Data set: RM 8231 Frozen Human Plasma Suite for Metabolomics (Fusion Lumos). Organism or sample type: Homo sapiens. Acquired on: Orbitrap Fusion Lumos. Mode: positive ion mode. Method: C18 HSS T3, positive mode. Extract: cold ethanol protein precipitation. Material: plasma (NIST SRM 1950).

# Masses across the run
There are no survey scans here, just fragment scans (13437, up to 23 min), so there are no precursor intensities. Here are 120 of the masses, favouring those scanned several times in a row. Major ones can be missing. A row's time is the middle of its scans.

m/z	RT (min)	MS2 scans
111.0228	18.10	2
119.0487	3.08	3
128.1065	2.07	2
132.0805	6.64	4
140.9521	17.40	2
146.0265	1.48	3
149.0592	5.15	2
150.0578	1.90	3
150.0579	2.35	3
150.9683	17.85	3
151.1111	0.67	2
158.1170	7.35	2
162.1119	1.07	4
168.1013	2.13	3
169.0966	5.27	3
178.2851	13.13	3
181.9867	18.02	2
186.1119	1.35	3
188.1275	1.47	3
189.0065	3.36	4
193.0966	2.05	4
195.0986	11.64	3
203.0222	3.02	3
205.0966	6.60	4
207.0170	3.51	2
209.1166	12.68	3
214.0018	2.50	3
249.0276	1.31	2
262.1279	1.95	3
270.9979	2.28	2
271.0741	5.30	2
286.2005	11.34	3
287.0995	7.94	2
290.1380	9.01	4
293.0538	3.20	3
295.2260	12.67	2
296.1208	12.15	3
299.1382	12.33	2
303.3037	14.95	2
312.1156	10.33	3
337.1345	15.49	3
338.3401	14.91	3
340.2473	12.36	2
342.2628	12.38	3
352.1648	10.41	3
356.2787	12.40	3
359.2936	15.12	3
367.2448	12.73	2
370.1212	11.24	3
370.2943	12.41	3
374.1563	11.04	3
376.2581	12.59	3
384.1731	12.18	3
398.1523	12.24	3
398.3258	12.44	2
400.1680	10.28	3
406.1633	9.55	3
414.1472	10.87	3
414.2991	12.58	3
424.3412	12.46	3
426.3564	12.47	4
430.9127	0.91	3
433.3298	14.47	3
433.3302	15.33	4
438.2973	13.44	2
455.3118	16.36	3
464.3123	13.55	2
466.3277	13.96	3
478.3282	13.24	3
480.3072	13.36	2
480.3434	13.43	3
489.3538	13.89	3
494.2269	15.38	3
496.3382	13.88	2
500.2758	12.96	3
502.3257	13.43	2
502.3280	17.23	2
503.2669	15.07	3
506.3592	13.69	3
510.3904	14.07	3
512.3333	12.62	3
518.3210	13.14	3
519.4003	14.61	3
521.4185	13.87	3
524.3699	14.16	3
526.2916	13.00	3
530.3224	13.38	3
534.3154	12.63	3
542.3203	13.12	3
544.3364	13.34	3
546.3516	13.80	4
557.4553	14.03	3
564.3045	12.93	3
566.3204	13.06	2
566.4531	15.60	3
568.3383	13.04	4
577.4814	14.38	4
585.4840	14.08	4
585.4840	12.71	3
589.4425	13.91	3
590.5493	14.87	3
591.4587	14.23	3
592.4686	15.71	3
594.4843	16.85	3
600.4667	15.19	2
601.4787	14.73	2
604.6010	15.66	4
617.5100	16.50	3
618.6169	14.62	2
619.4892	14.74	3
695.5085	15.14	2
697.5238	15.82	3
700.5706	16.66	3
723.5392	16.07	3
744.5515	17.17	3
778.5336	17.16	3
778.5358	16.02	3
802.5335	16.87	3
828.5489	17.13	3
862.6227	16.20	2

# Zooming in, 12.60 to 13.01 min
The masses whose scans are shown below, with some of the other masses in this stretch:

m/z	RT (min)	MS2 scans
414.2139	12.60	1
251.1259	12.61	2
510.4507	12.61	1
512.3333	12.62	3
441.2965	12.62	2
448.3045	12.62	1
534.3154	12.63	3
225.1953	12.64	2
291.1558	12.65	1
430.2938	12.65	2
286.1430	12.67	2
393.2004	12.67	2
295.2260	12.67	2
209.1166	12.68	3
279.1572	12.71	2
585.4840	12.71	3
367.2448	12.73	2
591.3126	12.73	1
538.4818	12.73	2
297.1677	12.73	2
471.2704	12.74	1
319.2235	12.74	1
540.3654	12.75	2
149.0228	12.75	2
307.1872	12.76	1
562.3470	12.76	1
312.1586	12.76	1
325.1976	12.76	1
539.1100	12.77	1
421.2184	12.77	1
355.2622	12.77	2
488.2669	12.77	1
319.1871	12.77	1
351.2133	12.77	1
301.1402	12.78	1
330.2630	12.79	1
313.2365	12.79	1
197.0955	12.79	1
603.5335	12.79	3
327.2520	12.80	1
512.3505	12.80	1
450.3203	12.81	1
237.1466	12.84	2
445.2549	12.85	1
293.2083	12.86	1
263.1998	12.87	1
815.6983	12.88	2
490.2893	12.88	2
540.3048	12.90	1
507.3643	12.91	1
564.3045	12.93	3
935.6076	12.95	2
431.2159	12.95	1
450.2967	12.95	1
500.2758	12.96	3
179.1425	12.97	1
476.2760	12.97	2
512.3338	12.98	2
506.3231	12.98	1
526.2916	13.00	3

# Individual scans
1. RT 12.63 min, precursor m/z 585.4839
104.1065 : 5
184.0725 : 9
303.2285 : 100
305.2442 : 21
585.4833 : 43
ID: C36H66NaO4+; most likely C36H66O4 as [M+Na]+. No structure assigned. (p = 0.94).
Candidates for C36H66O4 [M+Na]+, with the chance of each:
- FAHFA 36:2, CCCCCCCCC=CCCCCCCCC(=O)OC(C=CCCCCCCCC)CCCCCCC(=O)O 10%
- 12-[(9Z,12Z)-octadeca-9,12-dienoyl]oxyoctadecanoic acid, CCCCCC=CCC=CCCCCCCCC(=O)OC(CCCCCC)CCCCCCCCCCC(=O)O 10%
- 10-[(9Z,12Z)-octadeca-9,12-dienoyl]oxyoctadecanoic acid, CCCCCC=CCC=CCCCCCCCC(=O)OC(CCCCCCCC)CCCCCCCCC(=O)O 6%
- [(Z)-octadec-9-enoyl] (Z)-octadec-9-eneperoxoate, CCCCCCCCC=CCCCCCCCC(=O)OOC(=O)CCCCCCCC=CCCCCCCCC 5%
- 11-[(9Z,12Z)-octadeca-9,12-dienoyl]oxyoctadecanoic acid, CCCCCC=CCC=CCCCCCCCC(=O)OC(CCCCCCC)CCCCCCCCCC(=O)O 4%
- not listed 65%
Annotated peaks:
- 585.4833: precursor
- 305.2442: C18H34NaO2+
- 303.2285: C18H32NaO2+

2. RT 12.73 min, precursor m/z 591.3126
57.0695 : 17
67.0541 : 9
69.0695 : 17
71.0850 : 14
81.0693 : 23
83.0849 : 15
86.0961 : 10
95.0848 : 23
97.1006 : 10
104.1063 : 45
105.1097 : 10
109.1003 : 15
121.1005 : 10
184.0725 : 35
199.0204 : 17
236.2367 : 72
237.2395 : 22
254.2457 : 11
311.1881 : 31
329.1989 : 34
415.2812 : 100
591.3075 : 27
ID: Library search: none. No formula scored well. Fragments with one fitting formula: 121.1005 C9H13+, 109.1003 C8H13+, 104.1063 C5H14NO+, 97.1006 C7H13+, 95.0848 C7H11+, 86.0961 C5H12N+, 83.0849 C6H11+, 81.0693 C6H9+, 71.0850 C5H11+, 69.0695 C5H9+, 67.0541 C5H7+, 57.0695 C4H9+.

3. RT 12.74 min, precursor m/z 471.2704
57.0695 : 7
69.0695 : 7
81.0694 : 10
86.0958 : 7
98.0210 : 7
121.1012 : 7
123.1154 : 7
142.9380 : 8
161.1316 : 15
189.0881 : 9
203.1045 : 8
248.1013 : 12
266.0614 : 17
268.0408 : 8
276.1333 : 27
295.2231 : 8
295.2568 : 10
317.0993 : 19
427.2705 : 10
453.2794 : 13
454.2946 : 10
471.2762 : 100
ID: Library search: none. No formula scored well. Fragments with one fitting formula: 161.1316 C12H17+, 86.0958 C5H12N+, 81.0694 C6H9+, 69.0695 C5H9+, 57.0695 C4H9+.

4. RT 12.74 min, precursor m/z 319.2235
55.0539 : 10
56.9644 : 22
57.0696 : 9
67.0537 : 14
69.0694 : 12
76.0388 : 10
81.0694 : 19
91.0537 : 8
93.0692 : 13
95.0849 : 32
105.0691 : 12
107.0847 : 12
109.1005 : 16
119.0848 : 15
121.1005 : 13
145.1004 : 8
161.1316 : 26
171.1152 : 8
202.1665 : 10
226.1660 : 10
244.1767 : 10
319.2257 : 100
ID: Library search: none. No formula scored well. Fragments with one fitting formula: 171.1152 C13H15+, 121.1005 C9H13+, 119.0848 C9H11+, 109.1005 C8H13+, 107.0847 C8H11+, 105.0691 C8H9+, 95.0849 C7H11+, 93.0692 C7H9+, 91.0537 C7H7+, 81.0694 C6H9+, 76.0388 C2H6NO2+, 69.0694 C5H9+, 67.0537 C5H7+, 57.0696 C4H9+, 55.0539 C4H7+.

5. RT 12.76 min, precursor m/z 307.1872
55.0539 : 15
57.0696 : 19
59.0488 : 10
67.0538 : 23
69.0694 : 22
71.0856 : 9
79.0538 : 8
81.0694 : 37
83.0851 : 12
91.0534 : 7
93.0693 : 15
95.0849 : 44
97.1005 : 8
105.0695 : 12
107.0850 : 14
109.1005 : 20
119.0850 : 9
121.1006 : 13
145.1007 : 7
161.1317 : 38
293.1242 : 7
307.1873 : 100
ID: Tentative composition C18H27O4+. (p = 0.72).
Annotated peaks:
- 307.1873: precursor
- 161.1317: C12H17+
- 145.1007: C11H13+
- 121.1006: C9H13+
- 119.0850: C9H11+
- 109.1005: C8H13+
- 107.0850: C8H11+
- 105.0695: C8H9+
- 97.1005: C7H13+
- 95.0849: C7H11+
- 93.0693: C7H9+
- 91.0534: C7H7+
- 83.0851: C6H11+
- 81.0694: C6H9+
- 79.0538: C6H7+
- 71.0856: C5H11+
- 69.0694: C5H9+
- 67.0538: C5H7+
- 59.0488: C3H7O+
- 57.0696: C4H9+
- 55.0539: C4H7+

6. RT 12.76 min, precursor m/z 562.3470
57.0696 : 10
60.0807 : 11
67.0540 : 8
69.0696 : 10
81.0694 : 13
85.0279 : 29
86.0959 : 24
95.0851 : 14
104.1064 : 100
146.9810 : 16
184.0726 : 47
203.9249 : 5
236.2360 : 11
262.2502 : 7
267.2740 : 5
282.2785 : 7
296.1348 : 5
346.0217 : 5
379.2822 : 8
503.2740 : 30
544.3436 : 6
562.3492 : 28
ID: Tentatively the lipid LPC 18:0;O (C26H54NO8P, [M+Na]+). Another ion of the same compound would help confirm this. (p = 0.75).
Annotated peaks:
- 562.3492: precursor
- 379.2822: C23H39O4+
- 236.2360: C16H30N+
- 146.9810: C2H5NaO4P+
- 104.1064: C5H14NO+
- 95.0851: C7H11+
- 86.0959: C5H12N+
- 85.0279: C4H5O2+
- 81.0694: C6H9+
- 69.0696: C5H9+
- 67.0540: C5H7+
- 60.0807: C3H10N+
- 57.0696: C4H9+

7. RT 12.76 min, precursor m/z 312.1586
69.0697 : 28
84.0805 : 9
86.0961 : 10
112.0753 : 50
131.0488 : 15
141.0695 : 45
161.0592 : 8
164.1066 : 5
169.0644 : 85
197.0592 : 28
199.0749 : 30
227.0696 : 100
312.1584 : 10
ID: Likely Piperettine, O=C(C=CC=CC=Cc1ccc2c(c1)OCO2)N1CCCCC1 (C19H21NO3, [M+H]+). (p = 0.72).
Candidates for C19H21NO3 [M+H]+, with the chance of each:
- Piperettine, O=C(C=CC=CC=Cc1ccc2c(c1)OCO2)N1CCCCC1 72%
- not listed 28%
Annotated peaks:
- 312.1584: precursor
- 227.0696: C14H11O3+
- 199.0749: C13H11O2+
- 197.0592: C13H9O2+
- 169.0644: C12H9O+
- 164.1066: C10H14NO+
- 161.0592: C10H9O2+
- 141.0695: C11H9+
- 131.0488: C9H7O+
- 112.0753: C6H10NO+
- 86.0961: C5H12N+
- 84.0805: C5H10N+ tetrahydropyridinium (piperidine type)
- 69.0697: C5H9+

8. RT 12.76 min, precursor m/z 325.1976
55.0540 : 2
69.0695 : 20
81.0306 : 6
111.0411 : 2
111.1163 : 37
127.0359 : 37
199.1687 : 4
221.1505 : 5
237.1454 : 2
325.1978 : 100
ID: C16H30NaO5+; most likely C16H30O5 as [M+Na]+. No structure assigned. (p = 0.99).
Annotated peaks:
- 325.1978: precursor
- 237.1454: C12H22NaO3+
- 221.1505: C12H22NaO2+
- 199.1687: C12H23O2+
- 127.0359: C4H8NaO3+
- 111.1163: C8H15+
- 111.0411: C4H8NaO2+
- 81.0306: C3H6NaO+
- 69.0695: C5H9+
- 55.0540: C4H7+

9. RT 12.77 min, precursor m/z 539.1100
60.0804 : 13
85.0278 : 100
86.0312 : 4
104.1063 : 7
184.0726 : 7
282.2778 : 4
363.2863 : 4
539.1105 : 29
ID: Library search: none. No formula scored well. Fragments with one fitting formula: 104.1063 C5H14NO+, 85.0278 C4H5O2+, 60.0804 C3H10N+.

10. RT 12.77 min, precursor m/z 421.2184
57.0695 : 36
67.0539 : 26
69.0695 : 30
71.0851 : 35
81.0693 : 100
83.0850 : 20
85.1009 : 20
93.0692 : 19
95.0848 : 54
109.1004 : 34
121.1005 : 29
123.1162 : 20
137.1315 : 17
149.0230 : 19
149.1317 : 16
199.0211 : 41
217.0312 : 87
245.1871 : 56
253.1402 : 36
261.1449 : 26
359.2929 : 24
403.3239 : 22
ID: Tentative composition C21H34NaO7+. (p = 0.76).
Annotated peaks:
- 261.1449: C14H22NaO3+
- 253.1402: C12H22NaO4+
- 245.1871: C15H26NaO+
- 217.0312: C6H10NaO7+
- 199.0211: C6H8NaO6+
- 149.1317: C11H17+
- 149.0230: C8H5O3+
- 137.1315: C10H17+
- 123.1162: C9H15+
- 121.1005: C9H13+
- 109.1004: C8H13+
- 95.0848: C7H11+
- 93.0692: C7H9+
- 85.1009: C6H13+
- 83.0850: C6H11+
- 81.0693: C6H9+
- 71.0851: C5H11+
- 69.0695: C5H9+
- 67.0539: C5H7+
- 57.0695: C4H9+

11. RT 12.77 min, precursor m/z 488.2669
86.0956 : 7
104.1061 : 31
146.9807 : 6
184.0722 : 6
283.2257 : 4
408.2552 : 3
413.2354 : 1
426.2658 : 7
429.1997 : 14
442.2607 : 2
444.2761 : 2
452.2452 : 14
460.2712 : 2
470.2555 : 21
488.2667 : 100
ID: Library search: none. Candidate ion formulas, none certain: C24H42NO7S+ 0.34. Neutral losses: H2O to 470.2555, 2 H2O to 452.2452. Fragments with one fitting formula: 104.1061 C5H14NO+, 86.0956 C5H12N+.

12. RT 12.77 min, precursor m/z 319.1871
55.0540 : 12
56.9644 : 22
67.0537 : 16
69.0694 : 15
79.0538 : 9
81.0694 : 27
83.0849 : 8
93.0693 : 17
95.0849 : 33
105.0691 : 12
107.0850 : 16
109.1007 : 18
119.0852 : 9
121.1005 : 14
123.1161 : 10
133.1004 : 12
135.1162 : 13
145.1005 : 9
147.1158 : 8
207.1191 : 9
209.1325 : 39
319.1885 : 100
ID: Tentative composition C19H27O4+. (p = 0.69).
Candidates for C19H26O4 [M+H]+, with the chance of each:
- CCC(=CCOc1ccc2c(c1)OCO2)CCC1OC1(C)CC 5%
- CCCC1(C)OC1CCC(C)=CCOc1ccc2c(c1)OCO2 5%
- not listed 90%
Annotated peaks:
- 319.1885: precursor
- 147.1158: C11H15+
- 145.1005: C11H13+
- 135.1162: C10H15+
- 133.1004: C10H13+
- 123.1161: C9H15+
- 121.1005: C9H13+
- 119.0852: C9H11+
- 109.1007: C8H13+
- 107.0850: C8H11+
- 105.0691: C8H9+
- 95.0849: C7H11+
- 93.0693: C7H9+
- 83.0849: C6H11+
- 81.0694: C6H9+
- 79.0538: C6H7+
- 69.0694: C5H9+
- 67.0537: C5H7+
- 55.0540: C4H7+

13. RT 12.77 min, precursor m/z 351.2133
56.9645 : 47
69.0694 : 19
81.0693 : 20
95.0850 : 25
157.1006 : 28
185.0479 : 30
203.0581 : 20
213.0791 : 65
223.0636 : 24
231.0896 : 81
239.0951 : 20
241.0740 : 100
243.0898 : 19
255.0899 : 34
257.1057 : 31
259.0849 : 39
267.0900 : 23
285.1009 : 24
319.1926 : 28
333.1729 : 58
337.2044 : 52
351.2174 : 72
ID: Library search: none. No formula scored well. Fragments with one fitting formula: 157.1006 C12H13+, 95.0850 C7H11+, 81.0693 C6H9+, 69.0694 C5H9+.

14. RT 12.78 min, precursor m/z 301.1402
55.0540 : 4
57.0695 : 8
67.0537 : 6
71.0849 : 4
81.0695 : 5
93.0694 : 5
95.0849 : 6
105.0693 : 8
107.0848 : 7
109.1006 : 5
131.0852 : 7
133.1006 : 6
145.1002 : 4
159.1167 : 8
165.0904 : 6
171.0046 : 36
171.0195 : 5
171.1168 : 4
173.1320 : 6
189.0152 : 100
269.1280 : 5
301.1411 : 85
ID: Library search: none. Candidate ion formulas, none certain: C11H26O7P+ 0.33. Fragments with one fitting formula: 173.1320 C13H17+, 165.0904 C10H13O2+, 133.1006 C10H13+, 131.0852 C10H11+, 109.1006 C8H13+, 107.0848 C8H11+, 105.0693 C8H9+, 95.0849 C7H11+, 81.0695 C6H9+, 67.0537 C5H7+, 57.0695 C4H9+.

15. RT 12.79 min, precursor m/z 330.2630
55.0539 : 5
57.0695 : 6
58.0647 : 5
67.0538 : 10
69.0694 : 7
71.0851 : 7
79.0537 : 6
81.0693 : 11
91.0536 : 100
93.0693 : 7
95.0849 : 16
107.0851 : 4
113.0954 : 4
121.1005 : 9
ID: The ion is C18H36NO4+. (p = 1.00).
Annotated peaks:
- 121.1005: C9H13+
- 113.0954: C7H13O+
- 107.0851: C8H11+
- 95.0849: C7H11+
- 93.0693: C7H9+
- 91.0536: C7H7+
- 81.0693: C6H9+
- 79.0537: C6H7+
- 71.0851: C5H11+
- 69.0694: C5H9+
- 67.0538: C5H7+
- 57.0695: C4H9+
- 55.0539: C4H7+

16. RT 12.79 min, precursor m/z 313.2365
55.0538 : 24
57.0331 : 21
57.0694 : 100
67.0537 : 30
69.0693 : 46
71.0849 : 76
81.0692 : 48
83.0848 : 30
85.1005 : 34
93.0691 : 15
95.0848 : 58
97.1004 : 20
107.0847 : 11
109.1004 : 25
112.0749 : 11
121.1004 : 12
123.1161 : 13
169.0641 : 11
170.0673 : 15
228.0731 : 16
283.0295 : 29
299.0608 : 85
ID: The ion is C18H33O4+. (p = 0.95).
Annotated peaks:
- 123.1161: C9H15+
- 121.1004: C9H13+
- 109.1004: C8H13+
- 107.0847: C8H11+
- 97.1004: C7H13+
- 95.0848: C7H11+
- 93.0691: C7H9+
- 85.1005: C6H13+
- 83.0848: C6H11+
- 81.0692: C6H9+
- 71.0849: C5H11+
- 69.0693: C5H9+
- 67.0537: C5H7+
- 57.0694: C4H9+
- 57.0331: C3H5O+
- 55.0538: C4H7+

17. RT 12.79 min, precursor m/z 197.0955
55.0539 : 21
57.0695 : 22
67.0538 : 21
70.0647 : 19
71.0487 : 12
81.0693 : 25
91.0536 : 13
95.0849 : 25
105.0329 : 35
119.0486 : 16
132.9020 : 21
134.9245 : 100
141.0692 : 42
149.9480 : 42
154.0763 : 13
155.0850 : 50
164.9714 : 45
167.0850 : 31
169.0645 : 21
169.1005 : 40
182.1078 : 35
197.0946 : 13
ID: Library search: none. No formula scored well. Neutral losses: CO to 169.1005, C2H4 to 169.0645, CH2O to 167.0850, C2H2O to 155.0850. Fragments with one fitting formula: 169.1005 C13H13+, 167.0850 C13H11+, 155.0850 C12H11+, 141.0692 C11H9+, 91.0536 C7H7+, 57.0695 C4H9+.

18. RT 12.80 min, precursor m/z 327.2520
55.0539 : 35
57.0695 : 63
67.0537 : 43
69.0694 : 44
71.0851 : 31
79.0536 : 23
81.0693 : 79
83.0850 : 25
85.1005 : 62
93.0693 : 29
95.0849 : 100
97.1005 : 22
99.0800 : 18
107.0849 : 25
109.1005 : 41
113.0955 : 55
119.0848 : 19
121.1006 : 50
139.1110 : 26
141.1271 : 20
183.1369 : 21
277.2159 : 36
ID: The ion is C19H35O4+. (p = 1.00).
Annotated peaks:
- 183.1369: C11H19O2+
- 141.1271: C9H17O+
- 139.1110: C9H15O+
- 121.1006: C9H13+
- 119.0848: C9H11+
- 113.0955: C7H13O+
- 109.1005: C8H13+
- 107.0849: C8H11+
- 99.0800: C6H11O+
- 97.1005: C7H13+
- 95.0849: C7H11+
- 93.0693: C7H9+
- 85.1005: C6H13+
- 83.0850: C6H11+
- 81.0693: C6H9+
- 79.0536: C6H7+
- 71.0851: C5H11+
- 69.0694: C5H9+
- 67.0537: C5H7+
- 57.0695: C4H9+
- 55.0539: C4H7+

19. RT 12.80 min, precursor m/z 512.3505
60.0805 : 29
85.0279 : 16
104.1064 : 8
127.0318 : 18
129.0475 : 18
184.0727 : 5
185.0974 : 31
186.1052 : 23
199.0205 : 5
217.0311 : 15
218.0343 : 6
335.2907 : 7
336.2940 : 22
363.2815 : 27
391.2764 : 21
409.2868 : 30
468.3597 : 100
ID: C27H50N3O4S+; most likely C27H50N3O4S as [M]+. No structure assigned. (p = 0.81).
Candidates for C27H50N3O4S [M]+, with the chance of each:
- CCCCCCCCCCCCCCCCC(Sc1ncc(CC(C(=O)O)[N+](C)(C)C)[nH]1)C(=O)O (in silico) 17%
- not listed 83%
Annotated peaks:
- 468.3597: C26H50N3O2S+
- 409.2868: C23H41N2O2S+
- 391.2764: C23H39N2OS+
- 363.2815: C22H39N2S+
- 217.0311: C12H9O2S+
- 199.0205: C12H7OS+
- 186.1052: C8H16N3S+
- 129.0475: C5H9N2S+
- 127.0318: C5H7N2S+
- 104.1064: C5H14NO+
- 85.0279: C4H5O2+
- 60.0805: C3H10N+

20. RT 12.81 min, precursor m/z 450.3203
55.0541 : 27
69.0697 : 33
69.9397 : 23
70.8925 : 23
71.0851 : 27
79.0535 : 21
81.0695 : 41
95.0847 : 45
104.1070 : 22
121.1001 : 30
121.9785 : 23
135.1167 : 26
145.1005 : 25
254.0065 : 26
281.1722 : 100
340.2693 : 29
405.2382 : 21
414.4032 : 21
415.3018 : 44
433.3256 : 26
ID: The ion is C26H44NO5+. (p = 0.98).
Annotated peaks:
- 281.1722: C16H25O4+
- 145.1005: C11H13+
- 135.1167: C10H15+
- 121.1001: C9H13+
- 104.1070: C5H14NO+
- 95.0847: C7H11+
- 81.0695: C6H9+
- 79.0535: C6H7+
- 71.0851: C5H11+
- 69.0697: C5H9+
- 55.0541: C4H7+

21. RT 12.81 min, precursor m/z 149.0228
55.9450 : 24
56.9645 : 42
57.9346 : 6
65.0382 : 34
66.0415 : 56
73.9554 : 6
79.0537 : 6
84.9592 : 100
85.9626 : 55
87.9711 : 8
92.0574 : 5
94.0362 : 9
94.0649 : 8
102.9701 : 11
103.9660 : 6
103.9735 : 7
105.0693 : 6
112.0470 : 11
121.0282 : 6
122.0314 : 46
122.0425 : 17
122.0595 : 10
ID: The ion is C8H5O3+. This scan alone may not settle the call. Some main peaks are unassigned, so the spectrum may be mixed.

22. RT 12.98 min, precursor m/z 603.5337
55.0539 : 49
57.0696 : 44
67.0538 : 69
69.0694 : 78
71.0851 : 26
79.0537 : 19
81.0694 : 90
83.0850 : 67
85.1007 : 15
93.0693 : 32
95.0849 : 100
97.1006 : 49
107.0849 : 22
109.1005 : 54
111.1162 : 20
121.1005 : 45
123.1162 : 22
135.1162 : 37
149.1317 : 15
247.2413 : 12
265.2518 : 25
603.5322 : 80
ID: C39H71O4+; most likely C39H72O5 as [M+H-H2O]+. No structure assigned. (p = 0.95).
Annotated peaks:
- 603.5322: precursor
- 265.2518: C18H33O+
- 247.2413: C18H31+
- 149.1317: C11H17+
- 135.1162: C10H15+
- 123.1162: C9H15+
- 121.1005: C9H13+
- 111.1162: C8H15+
- 109.1005: C8H13+
- 107.0849: C8H11+
- 97.1006: C7H13+
- 95.0849: C7H11+
- 93.0693: C7H9+
- 85.1007: C6H13+
- 83.0850: C6H11+
- 81.0694: C6H9+
- 79.0537: C6H7+
- 71.0851: C5H11+
- 69.0694: C5H9+
- 67.0538: C5H7+
- 57.0696: C4H9+
- 55.0539: C4H7+

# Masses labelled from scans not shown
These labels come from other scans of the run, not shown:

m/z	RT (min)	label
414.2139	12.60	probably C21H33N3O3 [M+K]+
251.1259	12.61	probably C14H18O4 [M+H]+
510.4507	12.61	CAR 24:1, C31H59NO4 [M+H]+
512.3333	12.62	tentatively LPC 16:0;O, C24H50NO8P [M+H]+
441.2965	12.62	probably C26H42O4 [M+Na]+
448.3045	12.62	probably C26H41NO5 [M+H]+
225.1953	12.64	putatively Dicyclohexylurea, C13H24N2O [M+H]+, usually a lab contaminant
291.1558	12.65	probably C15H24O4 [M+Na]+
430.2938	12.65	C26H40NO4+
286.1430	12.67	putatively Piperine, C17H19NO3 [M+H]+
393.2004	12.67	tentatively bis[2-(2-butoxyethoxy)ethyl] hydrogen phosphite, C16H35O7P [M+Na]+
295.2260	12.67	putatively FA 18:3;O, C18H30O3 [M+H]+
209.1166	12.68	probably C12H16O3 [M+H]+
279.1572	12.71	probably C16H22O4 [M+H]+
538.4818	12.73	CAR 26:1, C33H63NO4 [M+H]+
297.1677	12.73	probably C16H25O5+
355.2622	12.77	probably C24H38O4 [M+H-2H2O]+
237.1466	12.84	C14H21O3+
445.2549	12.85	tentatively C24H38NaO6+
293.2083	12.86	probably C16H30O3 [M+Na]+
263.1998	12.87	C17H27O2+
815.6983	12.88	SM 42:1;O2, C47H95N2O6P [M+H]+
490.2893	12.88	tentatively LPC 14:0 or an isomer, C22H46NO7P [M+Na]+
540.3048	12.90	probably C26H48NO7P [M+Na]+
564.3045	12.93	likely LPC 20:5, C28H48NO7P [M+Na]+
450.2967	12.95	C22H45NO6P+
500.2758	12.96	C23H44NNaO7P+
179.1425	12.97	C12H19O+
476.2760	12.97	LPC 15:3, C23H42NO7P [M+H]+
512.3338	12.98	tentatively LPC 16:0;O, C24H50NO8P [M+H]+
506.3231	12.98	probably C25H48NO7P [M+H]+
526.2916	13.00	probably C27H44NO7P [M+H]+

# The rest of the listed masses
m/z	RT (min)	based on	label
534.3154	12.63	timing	probably [M+Na]+ of the molecule that gives 512.3333 (tentatively LPC 16:0;O)
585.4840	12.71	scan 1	probably C36H66O4 [M+Na]+
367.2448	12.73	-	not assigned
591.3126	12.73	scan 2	not assigned
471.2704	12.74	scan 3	not assigned
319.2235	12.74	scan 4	not assigned
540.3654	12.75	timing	probably [M+H]+ of the molecule that gives 562.3470 (tentatively LPC 18:0;O)
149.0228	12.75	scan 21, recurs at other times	probably C8H5O3+ (the spectrum may be mixed) (perhaps background, or a peak's tail)
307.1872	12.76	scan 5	tentatively C18H27O4+
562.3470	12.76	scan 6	tentatively LPC 18:0;O, C26H54NO8P [M+Na]+
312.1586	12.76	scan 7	likely Piperettine, C19H21NO3 [M+H]+
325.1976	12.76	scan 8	probably C16H30O5 [M+Na]+
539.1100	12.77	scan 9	not assigned
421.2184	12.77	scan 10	tentatively C21H34NaO7+
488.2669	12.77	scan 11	not assigned
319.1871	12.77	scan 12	tentatively C19H27O4+
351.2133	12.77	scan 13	not assigned
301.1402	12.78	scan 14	not assigned
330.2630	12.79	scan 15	C18H36NO4+
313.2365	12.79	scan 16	C18H33O4+
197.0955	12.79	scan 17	not assigned
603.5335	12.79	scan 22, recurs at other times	probably C39H72O5 [M+H-H2O]+ (perhaps background, or a peak's tail)
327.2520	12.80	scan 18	C19H35O4+
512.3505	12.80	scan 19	probably C27H50N3O4S [M]+
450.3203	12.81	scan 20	C26H44NO5+
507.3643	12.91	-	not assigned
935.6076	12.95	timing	probably [2M+H]+ of the molecule that gives 490.2893 (tentatively LPC 14:0 or an isomer)
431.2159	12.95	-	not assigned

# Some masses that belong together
- At 12.62 min, 2 masses probably come from one molecule, tentatively LPC 16:0;O (C24H50NO8P): 512.3333 [M+H]+ and 534.3154 [M+Na]+.
- At 12.76 min, 2 masses probably come from one molecule, tentatively LPC 18:0;O (C26H54NO8P): 562.3470 [M+Na]+ and 540.3654 [M+H]+.
- At 12.88 min, 2 masses probably come from one molecule, tentatively LPC 14:0 or an isomer (C22H46NO7P): 490.2893 [M+Na]+ and 935.6076 [2M+H]+.